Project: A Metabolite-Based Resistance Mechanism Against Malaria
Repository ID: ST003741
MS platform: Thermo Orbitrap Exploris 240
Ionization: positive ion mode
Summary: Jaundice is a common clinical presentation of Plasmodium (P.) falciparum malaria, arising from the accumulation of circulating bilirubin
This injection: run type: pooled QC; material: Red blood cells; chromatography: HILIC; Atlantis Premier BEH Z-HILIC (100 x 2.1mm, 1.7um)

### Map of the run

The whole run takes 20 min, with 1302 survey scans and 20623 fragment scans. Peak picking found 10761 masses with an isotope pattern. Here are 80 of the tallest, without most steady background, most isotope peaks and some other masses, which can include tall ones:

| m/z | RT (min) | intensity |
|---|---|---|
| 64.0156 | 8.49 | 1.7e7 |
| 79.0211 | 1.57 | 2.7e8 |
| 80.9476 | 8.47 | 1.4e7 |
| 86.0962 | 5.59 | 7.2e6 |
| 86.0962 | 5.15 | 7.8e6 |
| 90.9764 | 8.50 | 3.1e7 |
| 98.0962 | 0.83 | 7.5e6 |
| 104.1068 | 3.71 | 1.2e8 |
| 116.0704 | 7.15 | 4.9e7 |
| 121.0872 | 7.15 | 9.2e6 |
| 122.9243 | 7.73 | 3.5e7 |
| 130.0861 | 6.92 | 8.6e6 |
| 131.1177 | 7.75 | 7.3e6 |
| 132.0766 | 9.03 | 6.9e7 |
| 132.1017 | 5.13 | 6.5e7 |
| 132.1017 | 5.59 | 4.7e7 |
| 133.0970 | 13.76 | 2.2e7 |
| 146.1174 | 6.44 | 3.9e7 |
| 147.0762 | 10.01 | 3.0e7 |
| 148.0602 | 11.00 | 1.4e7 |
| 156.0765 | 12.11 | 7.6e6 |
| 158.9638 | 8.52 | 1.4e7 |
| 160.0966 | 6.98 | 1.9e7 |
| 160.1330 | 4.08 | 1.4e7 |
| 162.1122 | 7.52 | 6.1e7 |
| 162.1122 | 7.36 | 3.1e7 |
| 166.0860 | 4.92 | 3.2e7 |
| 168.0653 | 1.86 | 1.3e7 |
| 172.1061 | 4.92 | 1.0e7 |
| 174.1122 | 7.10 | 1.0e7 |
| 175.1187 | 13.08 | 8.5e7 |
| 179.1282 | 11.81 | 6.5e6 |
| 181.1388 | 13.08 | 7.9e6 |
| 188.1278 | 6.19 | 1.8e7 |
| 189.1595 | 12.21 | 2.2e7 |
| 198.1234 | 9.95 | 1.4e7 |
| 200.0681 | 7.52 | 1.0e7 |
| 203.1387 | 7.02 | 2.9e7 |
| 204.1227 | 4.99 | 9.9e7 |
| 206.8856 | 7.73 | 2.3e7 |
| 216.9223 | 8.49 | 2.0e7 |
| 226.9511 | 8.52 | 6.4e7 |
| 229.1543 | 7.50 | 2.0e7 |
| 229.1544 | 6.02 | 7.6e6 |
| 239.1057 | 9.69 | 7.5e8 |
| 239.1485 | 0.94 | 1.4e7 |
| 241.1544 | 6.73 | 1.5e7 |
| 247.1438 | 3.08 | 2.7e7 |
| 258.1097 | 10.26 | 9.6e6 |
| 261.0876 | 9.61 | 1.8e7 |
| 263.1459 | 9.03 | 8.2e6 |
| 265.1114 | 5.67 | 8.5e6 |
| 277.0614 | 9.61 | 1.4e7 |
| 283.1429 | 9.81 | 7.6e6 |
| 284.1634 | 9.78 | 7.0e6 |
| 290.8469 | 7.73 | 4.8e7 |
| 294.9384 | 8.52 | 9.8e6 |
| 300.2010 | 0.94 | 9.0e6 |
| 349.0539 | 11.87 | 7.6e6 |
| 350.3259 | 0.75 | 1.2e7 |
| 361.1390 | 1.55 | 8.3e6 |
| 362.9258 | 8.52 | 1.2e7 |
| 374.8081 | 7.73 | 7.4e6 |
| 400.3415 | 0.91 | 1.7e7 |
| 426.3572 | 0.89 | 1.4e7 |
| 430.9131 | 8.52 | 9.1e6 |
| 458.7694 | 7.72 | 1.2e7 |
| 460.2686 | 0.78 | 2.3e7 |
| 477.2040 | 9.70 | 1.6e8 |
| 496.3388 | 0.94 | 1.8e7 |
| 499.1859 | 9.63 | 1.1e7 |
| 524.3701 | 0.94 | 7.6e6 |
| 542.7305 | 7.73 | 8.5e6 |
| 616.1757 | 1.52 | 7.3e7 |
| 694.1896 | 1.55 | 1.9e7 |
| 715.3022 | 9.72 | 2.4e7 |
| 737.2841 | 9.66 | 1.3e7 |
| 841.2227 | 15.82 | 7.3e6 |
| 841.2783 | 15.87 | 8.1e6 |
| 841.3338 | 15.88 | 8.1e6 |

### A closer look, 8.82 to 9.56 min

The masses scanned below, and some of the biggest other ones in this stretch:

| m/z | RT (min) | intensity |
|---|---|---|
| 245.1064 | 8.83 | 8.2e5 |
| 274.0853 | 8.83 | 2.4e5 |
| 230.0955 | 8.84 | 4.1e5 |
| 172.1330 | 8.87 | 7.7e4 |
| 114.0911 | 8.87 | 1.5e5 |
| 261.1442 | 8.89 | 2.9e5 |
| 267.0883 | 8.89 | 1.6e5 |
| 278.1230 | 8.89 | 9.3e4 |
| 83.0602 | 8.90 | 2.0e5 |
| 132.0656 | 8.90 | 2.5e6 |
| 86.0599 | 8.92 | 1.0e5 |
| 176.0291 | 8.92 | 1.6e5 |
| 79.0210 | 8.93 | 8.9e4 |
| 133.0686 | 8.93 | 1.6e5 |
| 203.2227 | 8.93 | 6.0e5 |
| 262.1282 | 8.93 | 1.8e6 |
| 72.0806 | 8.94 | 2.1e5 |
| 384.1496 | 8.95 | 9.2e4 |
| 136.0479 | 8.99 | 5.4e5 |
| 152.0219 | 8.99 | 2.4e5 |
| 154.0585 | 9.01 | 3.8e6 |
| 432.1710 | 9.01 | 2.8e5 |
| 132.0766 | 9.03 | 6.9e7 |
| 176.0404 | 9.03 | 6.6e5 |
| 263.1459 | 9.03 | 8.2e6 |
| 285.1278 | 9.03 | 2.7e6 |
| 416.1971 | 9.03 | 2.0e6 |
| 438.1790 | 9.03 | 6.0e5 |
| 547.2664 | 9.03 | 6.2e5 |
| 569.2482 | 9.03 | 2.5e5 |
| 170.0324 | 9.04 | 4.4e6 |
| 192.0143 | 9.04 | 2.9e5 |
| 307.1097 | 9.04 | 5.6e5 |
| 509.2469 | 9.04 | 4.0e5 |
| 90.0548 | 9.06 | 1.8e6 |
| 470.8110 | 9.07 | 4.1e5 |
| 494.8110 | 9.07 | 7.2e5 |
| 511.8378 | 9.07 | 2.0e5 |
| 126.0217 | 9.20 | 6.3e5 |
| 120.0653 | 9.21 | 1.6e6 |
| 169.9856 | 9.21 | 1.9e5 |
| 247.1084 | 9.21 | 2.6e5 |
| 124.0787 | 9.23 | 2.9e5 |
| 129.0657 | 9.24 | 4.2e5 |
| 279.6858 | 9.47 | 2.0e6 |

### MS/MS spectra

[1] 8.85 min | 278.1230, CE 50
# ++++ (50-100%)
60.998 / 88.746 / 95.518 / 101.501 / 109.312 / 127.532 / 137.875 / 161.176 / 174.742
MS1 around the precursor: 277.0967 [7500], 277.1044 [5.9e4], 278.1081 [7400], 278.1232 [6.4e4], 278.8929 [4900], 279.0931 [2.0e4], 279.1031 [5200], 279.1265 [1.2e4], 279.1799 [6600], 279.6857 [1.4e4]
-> Best ion formula, uncertain: C11H20NO7+. This scan alone may not settle the call. Some main peaks are unassigned, so the spectrum may be mixed.

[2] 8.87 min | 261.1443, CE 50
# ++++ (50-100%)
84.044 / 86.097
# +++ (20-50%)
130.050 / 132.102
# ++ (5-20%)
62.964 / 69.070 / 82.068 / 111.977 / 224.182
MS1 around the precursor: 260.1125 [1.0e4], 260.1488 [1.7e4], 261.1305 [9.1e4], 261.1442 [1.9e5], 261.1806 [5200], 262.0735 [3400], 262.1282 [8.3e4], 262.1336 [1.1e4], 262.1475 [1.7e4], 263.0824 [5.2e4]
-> [M+H]+ of C11H20N2O5; a weak lead is gamma-Glutamylleucine, CC(C)CC(NC(=O)CCC(N)C(=O)O)C(=O)O or something close to it.
Peak formulas, by exact mass: 69.070 = C5H9+; 84.044 = C4H6NO+; 86.097 = C5H12N+; 130.050 = C5H8NO3+; 132.102 = C6H14NO2+

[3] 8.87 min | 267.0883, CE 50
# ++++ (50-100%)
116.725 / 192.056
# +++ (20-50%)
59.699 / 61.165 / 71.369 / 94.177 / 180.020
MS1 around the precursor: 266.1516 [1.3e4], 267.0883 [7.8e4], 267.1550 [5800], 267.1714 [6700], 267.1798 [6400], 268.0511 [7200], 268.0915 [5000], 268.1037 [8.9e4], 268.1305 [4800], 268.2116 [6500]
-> Ion formula C9H16N4NaO2S+; adduct and structure open. This ion alone may not settle the call. Some main peaks are unassigned, so the spectrum may be mixed.

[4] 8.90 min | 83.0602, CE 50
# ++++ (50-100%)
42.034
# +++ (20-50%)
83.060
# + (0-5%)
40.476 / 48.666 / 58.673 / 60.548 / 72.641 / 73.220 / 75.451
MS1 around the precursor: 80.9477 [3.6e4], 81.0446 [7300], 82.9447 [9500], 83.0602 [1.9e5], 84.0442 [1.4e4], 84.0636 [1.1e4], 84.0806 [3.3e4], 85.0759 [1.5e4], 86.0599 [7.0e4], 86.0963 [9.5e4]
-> Ion formula C4H7N2+; adduct and structure open. This scan alone may not settle the call.
Peak formulas, by exact mass: 42.034 = C2H4N+; 83.060 = precursor

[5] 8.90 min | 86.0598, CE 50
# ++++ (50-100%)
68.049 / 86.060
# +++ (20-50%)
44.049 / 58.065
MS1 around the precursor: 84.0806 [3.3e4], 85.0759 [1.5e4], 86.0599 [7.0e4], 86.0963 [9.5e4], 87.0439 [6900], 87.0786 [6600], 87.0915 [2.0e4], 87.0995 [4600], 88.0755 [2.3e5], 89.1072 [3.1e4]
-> Likely formula C4H7NO ([M+H]+, ion C4H8NO+). The spectrum may be mixed.
Peak formulas, by exact mass: 44.049 = C2H6N+; 58.065 = C3H8N+; 68.049 = C4H6N+; 86.060 = precursor

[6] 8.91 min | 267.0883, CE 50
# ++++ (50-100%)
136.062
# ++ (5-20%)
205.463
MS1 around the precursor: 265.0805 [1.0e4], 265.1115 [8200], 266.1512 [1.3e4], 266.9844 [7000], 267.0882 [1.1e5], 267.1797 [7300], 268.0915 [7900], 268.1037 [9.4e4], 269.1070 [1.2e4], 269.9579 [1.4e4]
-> Ion formula C9H16N4NaO2S+; adduct and structure open. This ion alone may not settle the call.

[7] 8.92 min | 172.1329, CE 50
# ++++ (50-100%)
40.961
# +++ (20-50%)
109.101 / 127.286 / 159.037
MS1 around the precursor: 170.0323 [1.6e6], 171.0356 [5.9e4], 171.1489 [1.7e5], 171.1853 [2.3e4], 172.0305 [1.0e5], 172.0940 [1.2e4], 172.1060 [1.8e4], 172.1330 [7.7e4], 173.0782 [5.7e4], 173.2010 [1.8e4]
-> Ion formula C9H18NO2+; adduct and structure open. Some main peaks are unassigned, so the spectrum may be mixed. The spectrum may be mixed.

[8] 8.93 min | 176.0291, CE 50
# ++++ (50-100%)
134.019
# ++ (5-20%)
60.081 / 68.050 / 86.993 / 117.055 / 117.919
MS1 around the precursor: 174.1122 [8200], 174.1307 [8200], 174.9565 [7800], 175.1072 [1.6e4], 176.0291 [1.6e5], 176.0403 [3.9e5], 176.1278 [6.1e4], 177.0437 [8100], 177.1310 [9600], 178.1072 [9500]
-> Precursor loses C2H2O to 134.019. The spectrum may be mixed.

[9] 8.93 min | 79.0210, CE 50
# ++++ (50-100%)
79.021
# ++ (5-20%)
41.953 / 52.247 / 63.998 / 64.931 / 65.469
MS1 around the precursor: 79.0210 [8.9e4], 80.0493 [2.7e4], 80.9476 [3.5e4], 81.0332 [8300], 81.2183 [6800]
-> Likely formula C2H6OS ([M+H]+, ion C2H7OS+).

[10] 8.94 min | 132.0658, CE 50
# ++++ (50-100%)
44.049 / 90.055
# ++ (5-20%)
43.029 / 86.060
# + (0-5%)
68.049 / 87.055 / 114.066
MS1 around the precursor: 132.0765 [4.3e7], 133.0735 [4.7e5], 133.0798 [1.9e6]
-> [M+H]+ of C5H9NO3; best candidate, uncertain: N-acetylalanine, CC(=O)NC(C)C(=O)O. Class: Carboxylic acids and derivatives. The spectrum may be mixed.
Structure candidates for C5H9NO3 [M+H]+, most likely first: 68% N-acetylalanine, CC(=O)NC(C)C(=O)O; 32% none of these
Peak formulas, by exact mass: 44.049 = C2H6N+; 68.049 = C4H6N+; 86.060 = C4H8NO+; 90.055 = C3H8NO2+

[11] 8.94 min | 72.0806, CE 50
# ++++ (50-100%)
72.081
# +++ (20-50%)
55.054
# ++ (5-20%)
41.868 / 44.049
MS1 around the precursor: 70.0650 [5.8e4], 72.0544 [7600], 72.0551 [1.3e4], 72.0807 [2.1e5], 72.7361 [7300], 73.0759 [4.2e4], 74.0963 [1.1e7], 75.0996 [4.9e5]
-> Likely formula C4H9N ([M+H]+, ion C4H10N+).
Structure candidates, most likely first: 22% Pyrrolidine, C1CCNC1 as [M+H]+; 3% 1-aminobutan-2-ol, CCC(O)CN as [M+H-H2O]+; 75% none of these
Peak formulas, by exact mass: 44.049 = C2H6N+; 55.054 = C4H7+; 72.081 = precursor

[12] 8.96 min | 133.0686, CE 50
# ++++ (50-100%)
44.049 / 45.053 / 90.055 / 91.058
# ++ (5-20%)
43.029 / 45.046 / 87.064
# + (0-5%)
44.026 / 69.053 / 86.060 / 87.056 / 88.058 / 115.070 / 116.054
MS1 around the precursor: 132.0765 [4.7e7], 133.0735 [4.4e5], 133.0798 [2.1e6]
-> Ion formula C5H10NO3+; adduct and structure open. What was isolated is the M+1 isotope of that ion. The spectrum may be mixed.

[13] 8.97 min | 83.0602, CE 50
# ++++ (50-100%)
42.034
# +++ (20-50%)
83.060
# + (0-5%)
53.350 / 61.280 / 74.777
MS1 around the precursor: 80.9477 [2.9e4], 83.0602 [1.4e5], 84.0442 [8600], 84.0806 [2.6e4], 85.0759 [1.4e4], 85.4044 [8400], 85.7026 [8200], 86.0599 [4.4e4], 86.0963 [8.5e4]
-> Ion formula C4H7N2+; adduct and structure open. This scan alone may not settle the call.
Peak formulas, by exact mass: 42.034 = C2H4N+; 83.060 = precursor

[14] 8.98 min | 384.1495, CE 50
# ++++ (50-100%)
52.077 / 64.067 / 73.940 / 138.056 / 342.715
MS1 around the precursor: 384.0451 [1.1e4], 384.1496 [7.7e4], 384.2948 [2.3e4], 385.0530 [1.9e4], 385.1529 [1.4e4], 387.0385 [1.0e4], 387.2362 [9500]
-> Best ion formula, uncertain: C14H26NO11+. Some main peaks are unassigned, so the spectrum may be mixed.

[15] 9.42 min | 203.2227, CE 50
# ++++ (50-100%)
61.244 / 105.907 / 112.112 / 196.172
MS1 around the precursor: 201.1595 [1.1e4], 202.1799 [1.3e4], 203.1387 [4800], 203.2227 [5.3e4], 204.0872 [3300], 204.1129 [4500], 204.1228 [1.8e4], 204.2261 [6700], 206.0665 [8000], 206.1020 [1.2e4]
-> Best ion formula, uncertain: C10H27N4+. Some main peaks are unassigned, so the spectrum may be mixed.

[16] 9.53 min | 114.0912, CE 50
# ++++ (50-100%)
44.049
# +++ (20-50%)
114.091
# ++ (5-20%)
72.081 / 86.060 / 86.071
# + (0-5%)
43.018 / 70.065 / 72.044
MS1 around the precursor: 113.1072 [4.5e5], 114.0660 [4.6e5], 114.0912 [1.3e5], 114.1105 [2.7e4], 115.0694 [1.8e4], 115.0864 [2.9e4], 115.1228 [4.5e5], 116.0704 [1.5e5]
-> Ion formula C6H12NO+; adduct and structure open.
Peak formulas, by exact mass: 43.018 = C2H3O+; 44.049 = C2H6N+; 72.081 = C4H10N+; 86.060 = C4H8NO+; 114.091 = precursor

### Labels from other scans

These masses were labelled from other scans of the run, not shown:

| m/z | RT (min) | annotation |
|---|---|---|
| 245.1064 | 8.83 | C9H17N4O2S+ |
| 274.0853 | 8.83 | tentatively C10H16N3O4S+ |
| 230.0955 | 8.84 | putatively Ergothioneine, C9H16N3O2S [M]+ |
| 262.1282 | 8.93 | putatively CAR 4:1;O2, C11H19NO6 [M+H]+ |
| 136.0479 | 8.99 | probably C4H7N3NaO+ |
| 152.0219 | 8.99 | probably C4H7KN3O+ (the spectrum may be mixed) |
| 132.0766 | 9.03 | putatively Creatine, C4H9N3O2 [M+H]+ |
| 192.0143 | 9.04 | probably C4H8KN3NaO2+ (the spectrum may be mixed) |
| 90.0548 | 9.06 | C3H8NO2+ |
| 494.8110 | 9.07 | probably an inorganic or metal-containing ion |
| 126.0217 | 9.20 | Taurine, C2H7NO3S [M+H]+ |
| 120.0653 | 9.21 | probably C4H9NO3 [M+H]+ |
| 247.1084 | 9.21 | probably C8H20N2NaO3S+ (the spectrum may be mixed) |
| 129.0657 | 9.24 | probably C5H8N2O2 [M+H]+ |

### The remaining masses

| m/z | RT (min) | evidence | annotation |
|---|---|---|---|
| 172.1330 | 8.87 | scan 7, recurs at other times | probably C9H18NO2+ (the spectrum may be mixed) (perhaps background, or a peak's tail) |
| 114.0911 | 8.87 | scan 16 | C6H12NO+ |
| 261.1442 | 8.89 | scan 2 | tentatively gamma-Glutamylleucine or an isomer, C11H20N2O5 [M+H]+ |
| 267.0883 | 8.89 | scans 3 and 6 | probably C9H16N4NaO2S+ (the spectrum may be mixed) |
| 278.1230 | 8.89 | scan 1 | tentatively C11H20NO7+ (the spectrum may be mixed) |
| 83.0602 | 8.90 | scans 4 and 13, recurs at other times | probably C4H7N2+ (perhaps background, or a peak's tail) |
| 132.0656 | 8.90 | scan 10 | tentatively N-acetylalanine, C5H9NO3 [M+H]+ (the spectrum may be mixed) |
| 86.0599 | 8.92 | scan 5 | probably C4H7NO [M+H]+ (the spectrum may be mixed) |
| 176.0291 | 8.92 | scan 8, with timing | probably [M+2Na-H]+ of the molecule that gives 132.0656 (tentatively N-acetylalanine) |
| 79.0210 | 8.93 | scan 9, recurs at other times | probably C2H6OS [M+H]+ (perhaps background, or a peak's tail) |
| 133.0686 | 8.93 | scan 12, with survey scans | probably an isotope peak of 132.0656 |
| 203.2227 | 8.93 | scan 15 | tentatively C10H27N4+ (the spectrum may be mixed) |
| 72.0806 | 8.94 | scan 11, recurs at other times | probably C4H9N [M+H]+ (perhaps background, or a peak's tail) |
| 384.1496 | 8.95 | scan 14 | tentatively C14H26NO11+ (the spectrum may be mixed) |
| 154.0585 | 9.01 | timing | probably [M+Na]+ of the molecule that gives 132.0766 (putatively Creatine) |
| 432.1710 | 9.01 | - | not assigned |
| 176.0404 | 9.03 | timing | probably [M+2Na-H]+ of the molecule that gives 132.0766 (putatively Creatine) |
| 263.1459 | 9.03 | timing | probably [2M+H]+ of the molecule that gives 132.0766 (putatively Creatine) |
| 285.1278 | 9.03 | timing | probably [2M+Na]+ of the molecule that gives 132.0766 (putatively Creatine) |
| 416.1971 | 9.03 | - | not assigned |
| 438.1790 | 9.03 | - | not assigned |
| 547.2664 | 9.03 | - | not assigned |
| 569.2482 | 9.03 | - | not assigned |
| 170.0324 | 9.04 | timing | probably [M+K]+ of the molecule that gives 132.0766 (putatively Creatine) |
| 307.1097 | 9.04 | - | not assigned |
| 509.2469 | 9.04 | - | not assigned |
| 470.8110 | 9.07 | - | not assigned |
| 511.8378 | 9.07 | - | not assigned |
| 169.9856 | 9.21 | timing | probably [M+2Na-H]+ of the molecule that gives 126.0217 (Taurine) |
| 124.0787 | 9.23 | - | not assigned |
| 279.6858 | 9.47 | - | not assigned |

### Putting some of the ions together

- At 8.90 min, 2 masses probably come from one molecule, tentatively N-acetylalanine (C5H9NO3): 132.0656 [M+H]+ and 176.0291 [M+2Na-H]+.
- At 9.03 min, 6 masses probably come from one molecule, putatively Creatine (C4H9N3O2): 132.0766 [M+H]+, 154.0585 [M+Na]+, 170.0324 [M+K]+, 176.0404 [M+2Na-H]+, 263.1459 [2M+H]+ and 285.1278 [2M+Na]+.
- At 9.20 min, 2 masses probably come from one molecule, Taurine (C2H7NO3S): 126.0217 [M+H]+ and 169.9856 [M+2Na-H]+.